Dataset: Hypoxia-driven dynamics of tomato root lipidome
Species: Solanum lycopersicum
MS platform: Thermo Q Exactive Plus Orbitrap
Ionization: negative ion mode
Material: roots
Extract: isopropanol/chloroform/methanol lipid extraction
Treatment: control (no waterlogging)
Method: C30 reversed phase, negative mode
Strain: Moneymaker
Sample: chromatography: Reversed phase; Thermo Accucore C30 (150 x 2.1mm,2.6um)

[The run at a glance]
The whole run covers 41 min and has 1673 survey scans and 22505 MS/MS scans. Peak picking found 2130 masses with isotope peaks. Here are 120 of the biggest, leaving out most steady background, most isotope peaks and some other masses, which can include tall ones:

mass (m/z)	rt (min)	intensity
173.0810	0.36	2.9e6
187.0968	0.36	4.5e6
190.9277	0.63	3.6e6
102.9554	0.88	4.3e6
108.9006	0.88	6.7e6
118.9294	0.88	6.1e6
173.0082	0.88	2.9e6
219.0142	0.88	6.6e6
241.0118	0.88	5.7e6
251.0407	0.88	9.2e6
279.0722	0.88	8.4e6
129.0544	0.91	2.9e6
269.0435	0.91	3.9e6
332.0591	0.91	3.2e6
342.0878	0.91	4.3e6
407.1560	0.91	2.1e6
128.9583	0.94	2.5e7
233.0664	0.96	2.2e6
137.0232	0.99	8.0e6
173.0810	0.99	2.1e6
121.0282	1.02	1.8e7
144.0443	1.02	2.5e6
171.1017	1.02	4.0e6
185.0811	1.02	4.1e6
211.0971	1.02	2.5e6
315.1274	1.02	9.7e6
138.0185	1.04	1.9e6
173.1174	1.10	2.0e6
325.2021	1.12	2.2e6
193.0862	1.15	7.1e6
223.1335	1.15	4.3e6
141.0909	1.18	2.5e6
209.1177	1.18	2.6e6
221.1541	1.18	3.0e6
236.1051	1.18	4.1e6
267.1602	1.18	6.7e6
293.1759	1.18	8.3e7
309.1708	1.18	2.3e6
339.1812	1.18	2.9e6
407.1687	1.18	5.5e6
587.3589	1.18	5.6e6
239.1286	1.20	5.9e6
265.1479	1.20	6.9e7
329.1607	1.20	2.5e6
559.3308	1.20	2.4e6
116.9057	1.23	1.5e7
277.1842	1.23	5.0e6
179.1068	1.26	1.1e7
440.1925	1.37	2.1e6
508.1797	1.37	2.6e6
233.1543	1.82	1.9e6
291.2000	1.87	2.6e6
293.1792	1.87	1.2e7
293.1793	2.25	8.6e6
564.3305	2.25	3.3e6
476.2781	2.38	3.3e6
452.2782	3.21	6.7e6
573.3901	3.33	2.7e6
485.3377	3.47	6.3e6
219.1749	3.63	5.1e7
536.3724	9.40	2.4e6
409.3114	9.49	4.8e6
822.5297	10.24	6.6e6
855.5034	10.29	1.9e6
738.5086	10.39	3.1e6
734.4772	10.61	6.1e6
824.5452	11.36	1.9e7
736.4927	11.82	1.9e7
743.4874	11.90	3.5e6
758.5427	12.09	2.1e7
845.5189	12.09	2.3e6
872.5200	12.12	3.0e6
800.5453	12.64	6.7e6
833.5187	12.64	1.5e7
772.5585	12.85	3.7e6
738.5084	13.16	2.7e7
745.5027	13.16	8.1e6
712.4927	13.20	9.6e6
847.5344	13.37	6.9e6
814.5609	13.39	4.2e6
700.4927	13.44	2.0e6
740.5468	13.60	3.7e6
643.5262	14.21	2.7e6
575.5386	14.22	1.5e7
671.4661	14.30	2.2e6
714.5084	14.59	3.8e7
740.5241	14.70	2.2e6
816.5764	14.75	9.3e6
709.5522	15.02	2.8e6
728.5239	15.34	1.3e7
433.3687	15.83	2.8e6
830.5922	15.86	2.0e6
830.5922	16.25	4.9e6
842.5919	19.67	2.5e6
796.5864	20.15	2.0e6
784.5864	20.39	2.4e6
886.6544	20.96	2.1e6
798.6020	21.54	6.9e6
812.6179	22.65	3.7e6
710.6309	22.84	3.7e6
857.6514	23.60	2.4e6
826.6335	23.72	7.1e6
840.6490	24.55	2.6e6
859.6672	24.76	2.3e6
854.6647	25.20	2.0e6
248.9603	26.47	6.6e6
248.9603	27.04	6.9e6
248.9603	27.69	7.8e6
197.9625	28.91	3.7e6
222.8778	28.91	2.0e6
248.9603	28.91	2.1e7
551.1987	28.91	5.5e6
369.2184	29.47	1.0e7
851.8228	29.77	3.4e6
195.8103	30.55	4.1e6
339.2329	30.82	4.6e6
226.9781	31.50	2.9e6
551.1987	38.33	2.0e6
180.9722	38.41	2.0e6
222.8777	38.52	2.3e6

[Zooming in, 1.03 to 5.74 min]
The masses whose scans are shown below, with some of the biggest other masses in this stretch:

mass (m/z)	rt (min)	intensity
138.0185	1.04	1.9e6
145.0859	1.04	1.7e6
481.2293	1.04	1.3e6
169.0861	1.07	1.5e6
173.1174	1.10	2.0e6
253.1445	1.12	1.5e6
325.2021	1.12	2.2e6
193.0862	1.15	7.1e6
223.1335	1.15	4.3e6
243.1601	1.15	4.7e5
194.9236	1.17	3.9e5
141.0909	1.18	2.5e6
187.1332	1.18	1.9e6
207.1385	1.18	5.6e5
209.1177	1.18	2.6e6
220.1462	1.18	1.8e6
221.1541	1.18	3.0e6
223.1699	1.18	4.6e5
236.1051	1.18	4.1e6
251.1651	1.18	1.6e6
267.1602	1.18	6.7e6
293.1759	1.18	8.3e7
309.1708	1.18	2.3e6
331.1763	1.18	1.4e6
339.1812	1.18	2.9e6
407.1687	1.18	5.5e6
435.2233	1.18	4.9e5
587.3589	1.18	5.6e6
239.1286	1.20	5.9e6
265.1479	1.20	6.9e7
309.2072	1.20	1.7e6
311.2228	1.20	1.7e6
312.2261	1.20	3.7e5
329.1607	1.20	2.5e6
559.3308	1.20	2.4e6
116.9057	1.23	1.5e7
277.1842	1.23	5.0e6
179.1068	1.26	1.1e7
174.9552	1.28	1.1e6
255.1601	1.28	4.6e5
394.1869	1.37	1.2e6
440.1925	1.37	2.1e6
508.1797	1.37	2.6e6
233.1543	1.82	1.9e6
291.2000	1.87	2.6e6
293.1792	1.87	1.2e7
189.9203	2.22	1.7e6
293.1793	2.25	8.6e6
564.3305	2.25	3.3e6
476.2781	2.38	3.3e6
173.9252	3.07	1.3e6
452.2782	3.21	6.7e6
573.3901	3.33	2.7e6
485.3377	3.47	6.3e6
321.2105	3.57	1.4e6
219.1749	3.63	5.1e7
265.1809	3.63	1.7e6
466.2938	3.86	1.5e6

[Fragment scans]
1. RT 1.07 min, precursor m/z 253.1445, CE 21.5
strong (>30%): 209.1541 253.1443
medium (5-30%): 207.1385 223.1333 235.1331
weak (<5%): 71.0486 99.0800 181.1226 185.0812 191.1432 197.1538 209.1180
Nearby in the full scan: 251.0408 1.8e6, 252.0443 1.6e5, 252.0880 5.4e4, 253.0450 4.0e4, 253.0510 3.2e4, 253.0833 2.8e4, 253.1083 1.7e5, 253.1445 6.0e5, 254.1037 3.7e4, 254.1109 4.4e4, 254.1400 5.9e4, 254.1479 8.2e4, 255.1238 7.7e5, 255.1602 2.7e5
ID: Composition C14H21O4-; not identified further.
Peak assignments:
207.1385 C13H19O2- (loss of CH2O2)
209.1541 C13H21O2- (loss of CO2)
223.1333 C13H19O3- (loss of CH2O)
235.1331 C14H19O3- (loss of H2O)
253.1443 precursor

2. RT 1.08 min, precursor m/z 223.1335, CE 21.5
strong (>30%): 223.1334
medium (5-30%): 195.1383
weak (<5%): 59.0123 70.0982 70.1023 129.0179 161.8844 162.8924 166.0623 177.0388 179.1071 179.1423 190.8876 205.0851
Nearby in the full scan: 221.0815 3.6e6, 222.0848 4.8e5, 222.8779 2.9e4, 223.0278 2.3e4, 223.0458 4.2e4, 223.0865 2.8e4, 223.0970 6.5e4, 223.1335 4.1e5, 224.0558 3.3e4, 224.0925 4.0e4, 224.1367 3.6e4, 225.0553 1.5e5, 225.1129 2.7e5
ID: Composition C13H19O3-; not identified further. This scan alone may not settle the call.

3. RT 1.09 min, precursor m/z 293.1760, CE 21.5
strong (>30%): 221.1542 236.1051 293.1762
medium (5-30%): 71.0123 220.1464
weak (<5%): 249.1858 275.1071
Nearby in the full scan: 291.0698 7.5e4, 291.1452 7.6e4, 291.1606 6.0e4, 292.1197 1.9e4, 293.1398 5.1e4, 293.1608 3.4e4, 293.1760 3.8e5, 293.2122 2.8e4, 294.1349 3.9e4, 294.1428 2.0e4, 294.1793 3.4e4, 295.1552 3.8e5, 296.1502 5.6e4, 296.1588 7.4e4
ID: Composition C17H25O4-; not identified further.
Peak assignments:
221.1542 C14H21O2- (loss of C3H4O2)
236.1051 C13H16O4-•
293.1762 precursor

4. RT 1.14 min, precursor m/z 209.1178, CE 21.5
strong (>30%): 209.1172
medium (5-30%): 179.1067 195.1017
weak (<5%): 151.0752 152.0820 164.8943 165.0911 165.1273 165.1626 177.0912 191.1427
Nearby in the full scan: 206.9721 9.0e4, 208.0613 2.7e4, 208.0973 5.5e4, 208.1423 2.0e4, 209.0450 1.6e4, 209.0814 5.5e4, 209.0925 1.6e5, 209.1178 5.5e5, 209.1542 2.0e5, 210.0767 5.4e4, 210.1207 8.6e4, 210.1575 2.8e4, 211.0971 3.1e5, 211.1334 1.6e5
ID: Composition C12H17O3-; not identified further. May be an in-source fragment.
Peak assignments:
165.0911 C10H13O2- (loss of C2H4O)
177.0912 C11H13O2- (loss of CH4O)
195.1017 C11H15O3- (loss of CH2)
209.1172 precursor

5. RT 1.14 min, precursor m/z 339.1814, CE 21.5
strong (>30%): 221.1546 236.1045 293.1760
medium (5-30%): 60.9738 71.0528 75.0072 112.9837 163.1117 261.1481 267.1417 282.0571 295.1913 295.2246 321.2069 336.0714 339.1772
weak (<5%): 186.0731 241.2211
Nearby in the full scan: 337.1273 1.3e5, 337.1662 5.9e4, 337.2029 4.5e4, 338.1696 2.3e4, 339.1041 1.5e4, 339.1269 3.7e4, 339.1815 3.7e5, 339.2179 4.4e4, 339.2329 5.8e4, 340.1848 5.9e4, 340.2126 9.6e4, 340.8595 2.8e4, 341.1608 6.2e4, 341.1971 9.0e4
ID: Elutes with scan 3, and the two masses fit one molecule, C17H26O4, as [M-H]- there and [M+HCOO]- here. That would make the ion C18H27O6-.
Peak assignments:
221.1546 C14H21O2- (loss of C4H6O4)
236.1045 C13H16O4-•
293.1760 C17H25O4- (loss of CH2O2)
295.1913 C17H27O4- (loss of CO2)

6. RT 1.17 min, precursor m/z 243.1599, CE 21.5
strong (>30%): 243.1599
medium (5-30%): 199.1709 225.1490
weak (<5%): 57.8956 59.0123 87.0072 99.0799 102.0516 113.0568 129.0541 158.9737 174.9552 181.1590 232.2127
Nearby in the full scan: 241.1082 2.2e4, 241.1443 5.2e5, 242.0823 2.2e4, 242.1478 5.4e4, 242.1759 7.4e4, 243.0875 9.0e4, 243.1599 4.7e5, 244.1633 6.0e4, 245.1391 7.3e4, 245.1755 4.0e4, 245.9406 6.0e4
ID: Composition C13H23O4-; not identified further. Class: Fatty Acyls.
Peak assignments:
181.1590 C12H21O- (loss of CH2O3)
199.1709 C12H23O2- (loss of CO2)
225.1490 C13H21O3- (loss of H2O)
243.1599 precursor

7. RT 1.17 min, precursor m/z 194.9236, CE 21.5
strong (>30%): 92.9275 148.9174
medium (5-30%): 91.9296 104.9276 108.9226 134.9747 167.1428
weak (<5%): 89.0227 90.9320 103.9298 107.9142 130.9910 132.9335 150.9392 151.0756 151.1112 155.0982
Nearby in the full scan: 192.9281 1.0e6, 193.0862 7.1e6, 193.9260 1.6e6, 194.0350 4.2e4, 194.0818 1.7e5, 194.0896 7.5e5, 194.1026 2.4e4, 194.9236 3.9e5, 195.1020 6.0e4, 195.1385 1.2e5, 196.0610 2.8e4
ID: Reads as inorganic or metal-containing ion.

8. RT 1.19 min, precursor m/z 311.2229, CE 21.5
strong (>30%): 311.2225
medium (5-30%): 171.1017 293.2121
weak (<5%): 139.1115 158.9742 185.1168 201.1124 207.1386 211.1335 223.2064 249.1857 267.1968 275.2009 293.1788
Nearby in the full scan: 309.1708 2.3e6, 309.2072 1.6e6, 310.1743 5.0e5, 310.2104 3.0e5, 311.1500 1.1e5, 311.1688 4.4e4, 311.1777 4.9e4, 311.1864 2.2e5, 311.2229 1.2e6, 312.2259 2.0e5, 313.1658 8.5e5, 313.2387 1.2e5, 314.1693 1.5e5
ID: Composition C18H31O4-; not identified further. Class: Fatty Acyls.
Peak assignments:
171.1017 C9H15O3- (loss of C9H16O)
207.1386 C13H19O2- (loss of C5H12O2)
211.1335 C12H19O3- (loss of C6H12O)
223.2064 C15H27O- (loss of C3H4O3)
249.1857 C16H25O2- (loss of C2H6O2)
267.1968 C16H27O3- (loss of C2H4O)
275.2009 C18H27O2- (loss of 2 H2O)
293.2121 C18H29O3- (loss of H2O)
311.2225 precursor

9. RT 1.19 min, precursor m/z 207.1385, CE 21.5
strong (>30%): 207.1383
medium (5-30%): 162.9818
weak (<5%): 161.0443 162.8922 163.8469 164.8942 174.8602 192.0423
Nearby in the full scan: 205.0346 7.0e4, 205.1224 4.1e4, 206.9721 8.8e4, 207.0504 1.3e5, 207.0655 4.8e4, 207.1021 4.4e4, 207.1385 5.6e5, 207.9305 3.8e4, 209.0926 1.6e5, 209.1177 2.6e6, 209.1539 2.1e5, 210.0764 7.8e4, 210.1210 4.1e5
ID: Reads as inorganic or metal-containing ion.

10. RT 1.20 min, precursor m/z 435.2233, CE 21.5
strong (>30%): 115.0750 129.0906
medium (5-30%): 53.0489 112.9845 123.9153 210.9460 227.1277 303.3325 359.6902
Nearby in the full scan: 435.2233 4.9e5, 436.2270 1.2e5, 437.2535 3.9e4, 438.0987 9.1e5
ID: Ion formula probably C20H35O10-.

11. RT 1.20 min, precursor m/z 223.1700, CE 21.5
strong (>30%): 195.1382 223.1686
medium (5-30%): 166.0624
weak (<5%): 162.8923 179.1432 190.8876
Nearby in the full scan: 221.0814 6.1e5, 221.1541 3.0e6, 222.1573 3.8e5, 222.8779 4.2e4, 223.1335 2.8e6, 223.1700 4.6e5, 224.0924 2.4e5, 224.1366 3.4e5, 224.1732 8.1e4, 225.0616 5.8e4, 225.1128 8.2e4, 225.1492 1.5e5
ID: Ion formula probably C14H23O2-. The spectrum may be mixed.
Peak assignments:
179.1432 C12H19O- (loss of C2H4O)
195.1382 C12H19O2- (loss of C2H4)
223.1686 precursor

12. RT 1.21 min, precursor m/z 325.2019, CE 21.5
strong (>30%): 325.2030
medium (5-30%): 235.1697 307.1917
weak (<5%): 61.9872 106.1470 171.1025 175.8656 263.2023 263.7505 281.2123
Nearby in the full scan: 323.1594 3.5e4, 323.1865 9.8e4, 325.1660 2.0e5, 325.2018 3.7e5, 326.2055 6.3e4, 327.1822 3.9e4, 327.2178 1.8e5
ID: Composition C18H29O5-; not identified further.
Peak assignments:
171.1025 C9H15O3- (loss of C9H14O2)
235.1697 C15H23O2- (loss of C3H6O3)
263.2023 C17H27O2- (loss of CH2O3)
281.2123 C17H29O3- (loss of CO2)
307.1917 C18H27O4- (loss of H2O)
325.2030 precursor

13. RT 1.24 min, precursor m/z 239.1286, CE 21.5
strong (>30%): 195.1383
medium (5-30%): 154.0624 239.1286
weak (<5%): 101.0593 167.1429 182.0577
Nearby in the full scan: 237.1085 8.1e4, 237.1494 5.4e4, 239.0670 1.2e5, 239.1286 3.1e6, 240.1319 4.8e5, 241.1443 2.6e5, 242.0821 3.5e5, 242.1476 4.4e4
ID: Ion C13H19O4-, likely [M-H]- of C13H20O4; structure open.
Chance of each structure for C13H20O4 [M-H]-:
CC(C)CC(=O)C1=C(O)C(CC(C)C)OC1=O (7%)
CC(C)(C)C(=O)C1(O)OC(=O)C=C1C(C)(C)C (in silico) (7%)
none of these (86%)
Peak assignments:
195.1383 C12H19O2- (loss of CO2)
239.1286 precursor

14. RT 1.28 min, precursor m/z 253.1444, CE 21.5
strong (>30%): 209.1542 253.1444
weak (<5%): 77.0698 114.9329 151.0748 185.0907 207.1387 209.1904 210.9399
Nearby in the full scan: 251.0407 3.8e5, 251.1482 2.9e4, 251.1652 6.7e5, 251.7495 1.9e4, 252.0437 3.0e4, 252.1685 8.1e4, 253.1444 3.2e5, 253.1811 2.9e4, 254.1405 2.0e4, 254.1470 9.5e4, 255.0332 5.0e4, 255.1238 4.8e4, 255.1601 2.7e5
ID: Composition C14H21O4-; not identified further.
Peak assignments:
207.1387 C13H19O2- (loss of CH2O2)
209.1542 C13H21O2- (loss of CO2)
253.1444 precursor

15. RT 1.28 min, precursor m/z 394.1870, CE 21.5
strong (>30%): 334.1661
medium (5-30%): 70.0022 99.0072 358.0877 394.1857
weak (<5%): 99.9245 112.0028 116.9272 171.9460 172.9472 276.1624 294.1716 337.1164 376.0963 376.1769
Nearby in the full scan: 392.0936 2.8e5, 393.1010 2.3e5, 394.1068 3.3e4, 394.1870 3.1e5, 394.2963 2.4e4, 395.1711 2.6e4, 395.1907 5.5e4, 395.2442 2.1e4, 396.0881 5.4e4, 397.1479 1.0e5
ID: Composition C20H28NO7-; not identified further. Another ion of the same compound would help confirm this.
Peak assignments:
334.1661 C18H24NO5- (loss of C2H4O2)
394.1857 precursor

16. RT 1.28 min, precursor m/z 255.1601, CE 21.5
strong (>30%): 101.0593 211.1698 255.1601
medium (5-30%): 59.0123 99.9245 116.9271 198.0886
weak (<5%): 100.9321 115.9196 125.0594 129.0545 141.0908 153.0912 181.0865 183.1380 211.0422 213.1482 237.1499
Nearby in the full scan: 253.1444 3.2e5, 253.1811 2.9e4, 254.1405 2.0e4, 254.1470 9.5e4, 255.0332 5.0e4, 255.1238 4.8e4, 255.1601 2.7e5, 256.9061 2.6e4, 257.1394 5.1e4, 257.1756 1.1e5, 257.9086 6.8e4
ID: Composition C14H23O4-; not identified further.
Peak assignments:
181.0865 C10H13O3- (loss of C4H10O)
211.1698 C13H23O2- (loss of CO2)
237.1499 C14H21O3- (loss of H2O)
255.1601 precursor

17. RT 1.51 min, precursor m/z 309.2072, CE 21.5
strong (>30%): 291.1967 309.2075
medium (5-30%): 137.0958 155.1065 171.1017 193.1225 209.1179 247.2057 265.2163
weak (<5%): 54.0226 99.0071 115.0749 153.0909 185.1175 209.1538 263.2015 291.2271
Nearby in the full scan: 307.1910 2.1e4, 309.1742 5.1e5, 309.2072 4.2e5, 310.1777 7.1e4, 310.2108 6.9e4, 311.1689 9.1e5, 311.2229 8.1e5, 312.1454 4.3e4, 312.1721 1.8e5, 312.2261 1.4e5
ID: Composition C18H29O4-; not identified further. Class: Fatty Acyls.
Peak assignments:
171.1017 C9H15O3- (loss of C9H14O)
193.1225 C12H17O2- (loss of C6H12O2)
209.1179 C12H17O3- (loss of C6H12O)
209.1538 C13H21O2- (loss of C5H8O2)
247.2057 C17H27O- (loss of CH2O3)
263.2015 C17H27O2- (loss of CH2O2)
265.2163 C17H29O2- (loss of CO2)
291.1967 C18H27O3- (loss of H2O)
309.2075 precursor

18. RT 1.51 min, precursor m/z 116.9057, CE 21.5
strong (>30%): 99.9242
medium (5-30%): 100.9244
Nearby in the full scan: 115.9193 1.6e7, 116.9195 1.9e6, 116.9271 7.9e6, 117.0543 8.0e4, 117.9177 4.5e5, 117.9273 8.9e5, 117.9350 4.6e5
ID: Reads as inorganic or metal-containing ion. This scan alone may not settle the call. The spectrum may be mixed.

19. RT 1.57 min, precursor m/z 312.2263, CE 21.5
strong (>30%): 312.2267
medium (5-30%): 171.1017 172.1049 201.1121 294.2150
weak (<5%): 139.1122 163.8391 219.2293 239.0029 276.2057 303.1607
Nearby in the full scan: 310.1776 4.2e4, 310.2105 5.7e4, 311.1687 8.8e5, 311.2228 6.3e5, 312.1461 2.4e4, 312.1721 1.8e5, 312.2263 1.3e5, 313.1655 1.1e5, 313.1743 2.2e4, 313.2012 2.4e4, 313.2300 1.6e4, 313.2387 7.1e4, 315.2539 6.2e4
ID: Composition C18H31O4-; not identified further. What was isolated is the M+1 isotope of that ion. The spectrum may be mixed.

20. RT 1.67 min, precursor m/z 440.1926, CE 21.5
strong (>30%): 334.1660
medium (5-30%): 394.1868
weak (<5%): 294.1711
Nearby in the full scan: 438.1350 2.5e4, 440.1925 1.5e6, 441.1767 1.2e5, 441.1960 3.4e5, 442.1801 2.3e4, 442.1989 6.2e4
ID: This mass peaks at the same time as that of scan 15, and the two masses fit one molecule, C20H29NO7, as [M-H]- there and [M+HCOO]- here. The ion is then C21H30NO9-.
Peak assignments:
334.1660 C18H24NO5- (loss of C3H6O4)
394.1868 C20H28NO7- (loss of CH2O2)

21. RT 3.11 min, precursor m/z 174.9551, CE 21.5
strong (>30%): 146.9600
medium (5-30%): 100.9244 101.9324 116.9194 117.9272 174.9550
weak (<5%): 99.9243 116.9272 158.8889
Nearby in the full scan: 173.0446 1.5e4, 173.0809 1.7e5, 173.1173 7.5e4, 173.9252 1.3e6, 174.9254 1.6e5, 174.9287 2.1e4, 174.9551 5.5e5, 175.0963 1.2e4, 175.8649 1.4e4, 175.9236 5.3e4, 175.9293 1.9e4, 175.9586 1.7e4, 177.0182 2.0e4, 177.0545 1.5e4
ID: Reads as inorganic or metal-containing ion.

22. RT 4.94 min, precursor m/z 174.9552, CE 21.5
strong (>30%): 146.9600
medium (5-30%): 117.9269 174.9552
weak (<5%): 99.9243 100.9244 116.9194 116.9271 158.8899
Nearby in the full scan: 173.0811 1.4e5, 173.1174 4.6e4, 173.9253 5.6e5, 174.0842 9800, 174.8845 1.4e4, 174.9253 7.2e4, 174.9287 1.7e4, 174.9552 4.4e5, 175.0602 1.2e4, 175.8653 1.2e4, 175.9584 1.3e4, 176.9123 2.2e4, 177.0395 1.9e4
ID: Reads as inorganic or metal-containing ion.

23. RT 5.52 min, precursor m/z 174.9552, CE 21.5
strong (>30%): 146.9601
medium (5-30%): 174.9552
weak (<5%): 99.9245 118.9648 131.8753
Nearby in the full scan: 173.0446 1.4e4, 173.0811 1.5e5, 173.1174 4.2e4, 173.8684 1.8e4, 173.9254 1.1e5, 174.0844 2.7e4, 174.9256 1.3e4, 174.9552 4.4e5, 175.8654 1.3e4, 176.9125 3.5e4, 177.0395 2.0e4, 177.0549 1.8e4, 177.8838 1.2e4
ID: Reads as inorganic or metal-containing ion.

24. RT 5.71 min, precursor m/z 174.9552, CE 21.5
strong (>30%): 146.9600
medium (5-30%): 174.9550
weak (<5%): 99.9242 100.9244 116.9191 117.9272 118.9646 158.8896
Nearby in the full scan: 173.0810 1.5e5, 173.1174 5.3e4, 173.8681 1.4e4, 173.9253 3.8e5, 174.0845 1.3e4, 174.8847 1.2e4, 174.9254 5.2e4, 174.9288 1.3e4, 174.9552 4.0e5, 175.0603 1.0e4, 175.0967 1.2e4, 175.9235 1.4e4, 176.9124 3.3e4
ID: Reads as inorganic or metal-containing ion.

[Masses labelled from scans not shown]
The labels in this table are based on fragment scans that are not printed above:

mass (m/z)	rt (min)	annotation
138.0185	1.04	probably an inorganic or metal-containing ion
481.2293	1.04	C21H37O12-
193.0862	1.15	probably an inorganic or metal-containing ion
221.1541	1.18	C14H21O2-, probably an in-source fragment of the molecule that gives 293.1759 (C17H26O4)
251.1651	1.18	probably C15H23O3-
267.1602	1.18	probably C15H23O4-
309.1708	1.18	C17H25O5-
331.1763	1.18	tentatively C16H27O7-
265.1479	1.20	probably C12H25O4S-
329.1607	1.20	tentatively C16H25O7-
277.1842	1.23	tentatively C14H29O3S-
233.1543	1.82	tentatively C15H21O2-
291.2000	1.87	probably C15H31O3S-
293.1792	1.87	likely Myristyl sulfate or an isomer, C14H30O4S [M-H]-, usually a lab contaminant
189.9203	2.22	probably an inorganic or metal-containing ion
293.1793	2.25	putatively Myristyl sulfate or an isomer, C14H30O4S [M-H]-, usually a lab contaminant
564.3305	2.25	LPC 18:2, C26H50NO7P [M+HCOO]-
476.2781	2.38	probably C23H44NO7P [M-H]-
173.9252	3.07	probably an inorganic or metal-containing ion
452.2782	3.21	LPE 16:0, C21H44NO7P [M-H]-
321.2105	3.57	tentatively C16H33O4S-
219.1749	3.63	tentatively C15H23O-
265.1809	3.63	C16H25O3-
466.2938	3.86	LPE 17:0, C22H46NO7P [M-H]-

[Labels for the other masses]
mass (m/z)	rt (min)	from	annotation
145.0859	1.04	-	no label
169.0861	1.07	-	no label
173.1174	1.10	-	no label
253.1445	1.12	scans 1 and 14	C14H21O4-
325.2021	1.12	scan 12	C18H29O5-
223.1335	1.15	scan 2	probably C13H19O3-
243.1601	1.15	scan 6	C13H23O4-
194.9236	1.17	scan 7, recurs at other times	probably an inorganic or metal-containing ion (perhaps background, or a peak's tail)
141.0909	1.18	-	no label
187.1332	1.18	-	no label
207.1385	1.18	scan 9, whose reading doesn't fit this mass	no label
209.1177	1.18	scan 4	probably C12H17O3-
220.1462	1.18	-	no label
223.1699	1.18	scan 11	tentatively C14H23O2- (the spectrum may be mixed)
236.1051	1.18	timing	probably an in-source fragment of the molecule that gives 293.1759 (C17H26O4)
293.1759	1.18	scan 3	C17H25O4-, which with 339.1812, 407.1687, 587.3589, 221.1541 and 236.1051 fits [M-H]- of C17H26O4
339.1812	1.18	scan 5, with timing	probably [M+HCOO]- of the molecule that gives 293.1759 (C17H26O4)
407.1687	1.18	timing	probably [M+CF3COO]- of the molecule that gives 293.1759 (C17H26O4)
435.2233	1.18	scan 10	tentatively C20H35O10-
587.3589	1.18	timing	probably [2M-H]- of the molecule that gives 293.1759 (C17H26O4)
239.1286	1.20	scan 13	probably C13H20O4 [M-H]-
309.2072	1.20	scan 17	C18H29O4-
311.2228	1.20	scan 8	C18H31O4-
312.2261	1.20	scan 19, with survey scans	probably an isotope peak of 311.2228
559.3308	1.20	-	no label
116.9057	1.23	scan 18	probably an inorganic or metal-containing ion
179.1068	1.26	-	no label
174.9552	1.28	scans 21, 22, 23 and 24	probably an inorganic or metal-containing ion
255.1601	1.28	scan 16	C14H23O4-
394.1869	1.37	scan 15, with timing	probably [M-H]- of the molecule that gives 440.1925 (C20H29NO7)
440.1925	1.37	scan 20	C21H30NO9-, which with 394.1869 and 508.1797 fits [M+HCOO]- of C20H29NO7
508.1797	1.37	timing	probably [M+HCOO+HCOONa]- of the molecule that gives 440.1925 (C20H29NO7)
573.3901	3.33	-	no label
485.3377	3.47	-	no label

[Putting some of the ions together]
- At 1.18 min, 6 masses probably come from one molecule, C17H26O4: 293.1759 [M-H]-, 339.1812 [M+HCOO]-, 407.1687 [M+CF3COO]-, 587.3589 [2M-H]-, 221.1541 fragment and 236.1051 fragment.
- At 1.37 min, 3 masses probably come from one molecule, C20H29NO7: 440.1925 [M+HCOO]-, 394.1869 [M-H]- and 508.1797 [M+HCOO+HCOONa]-.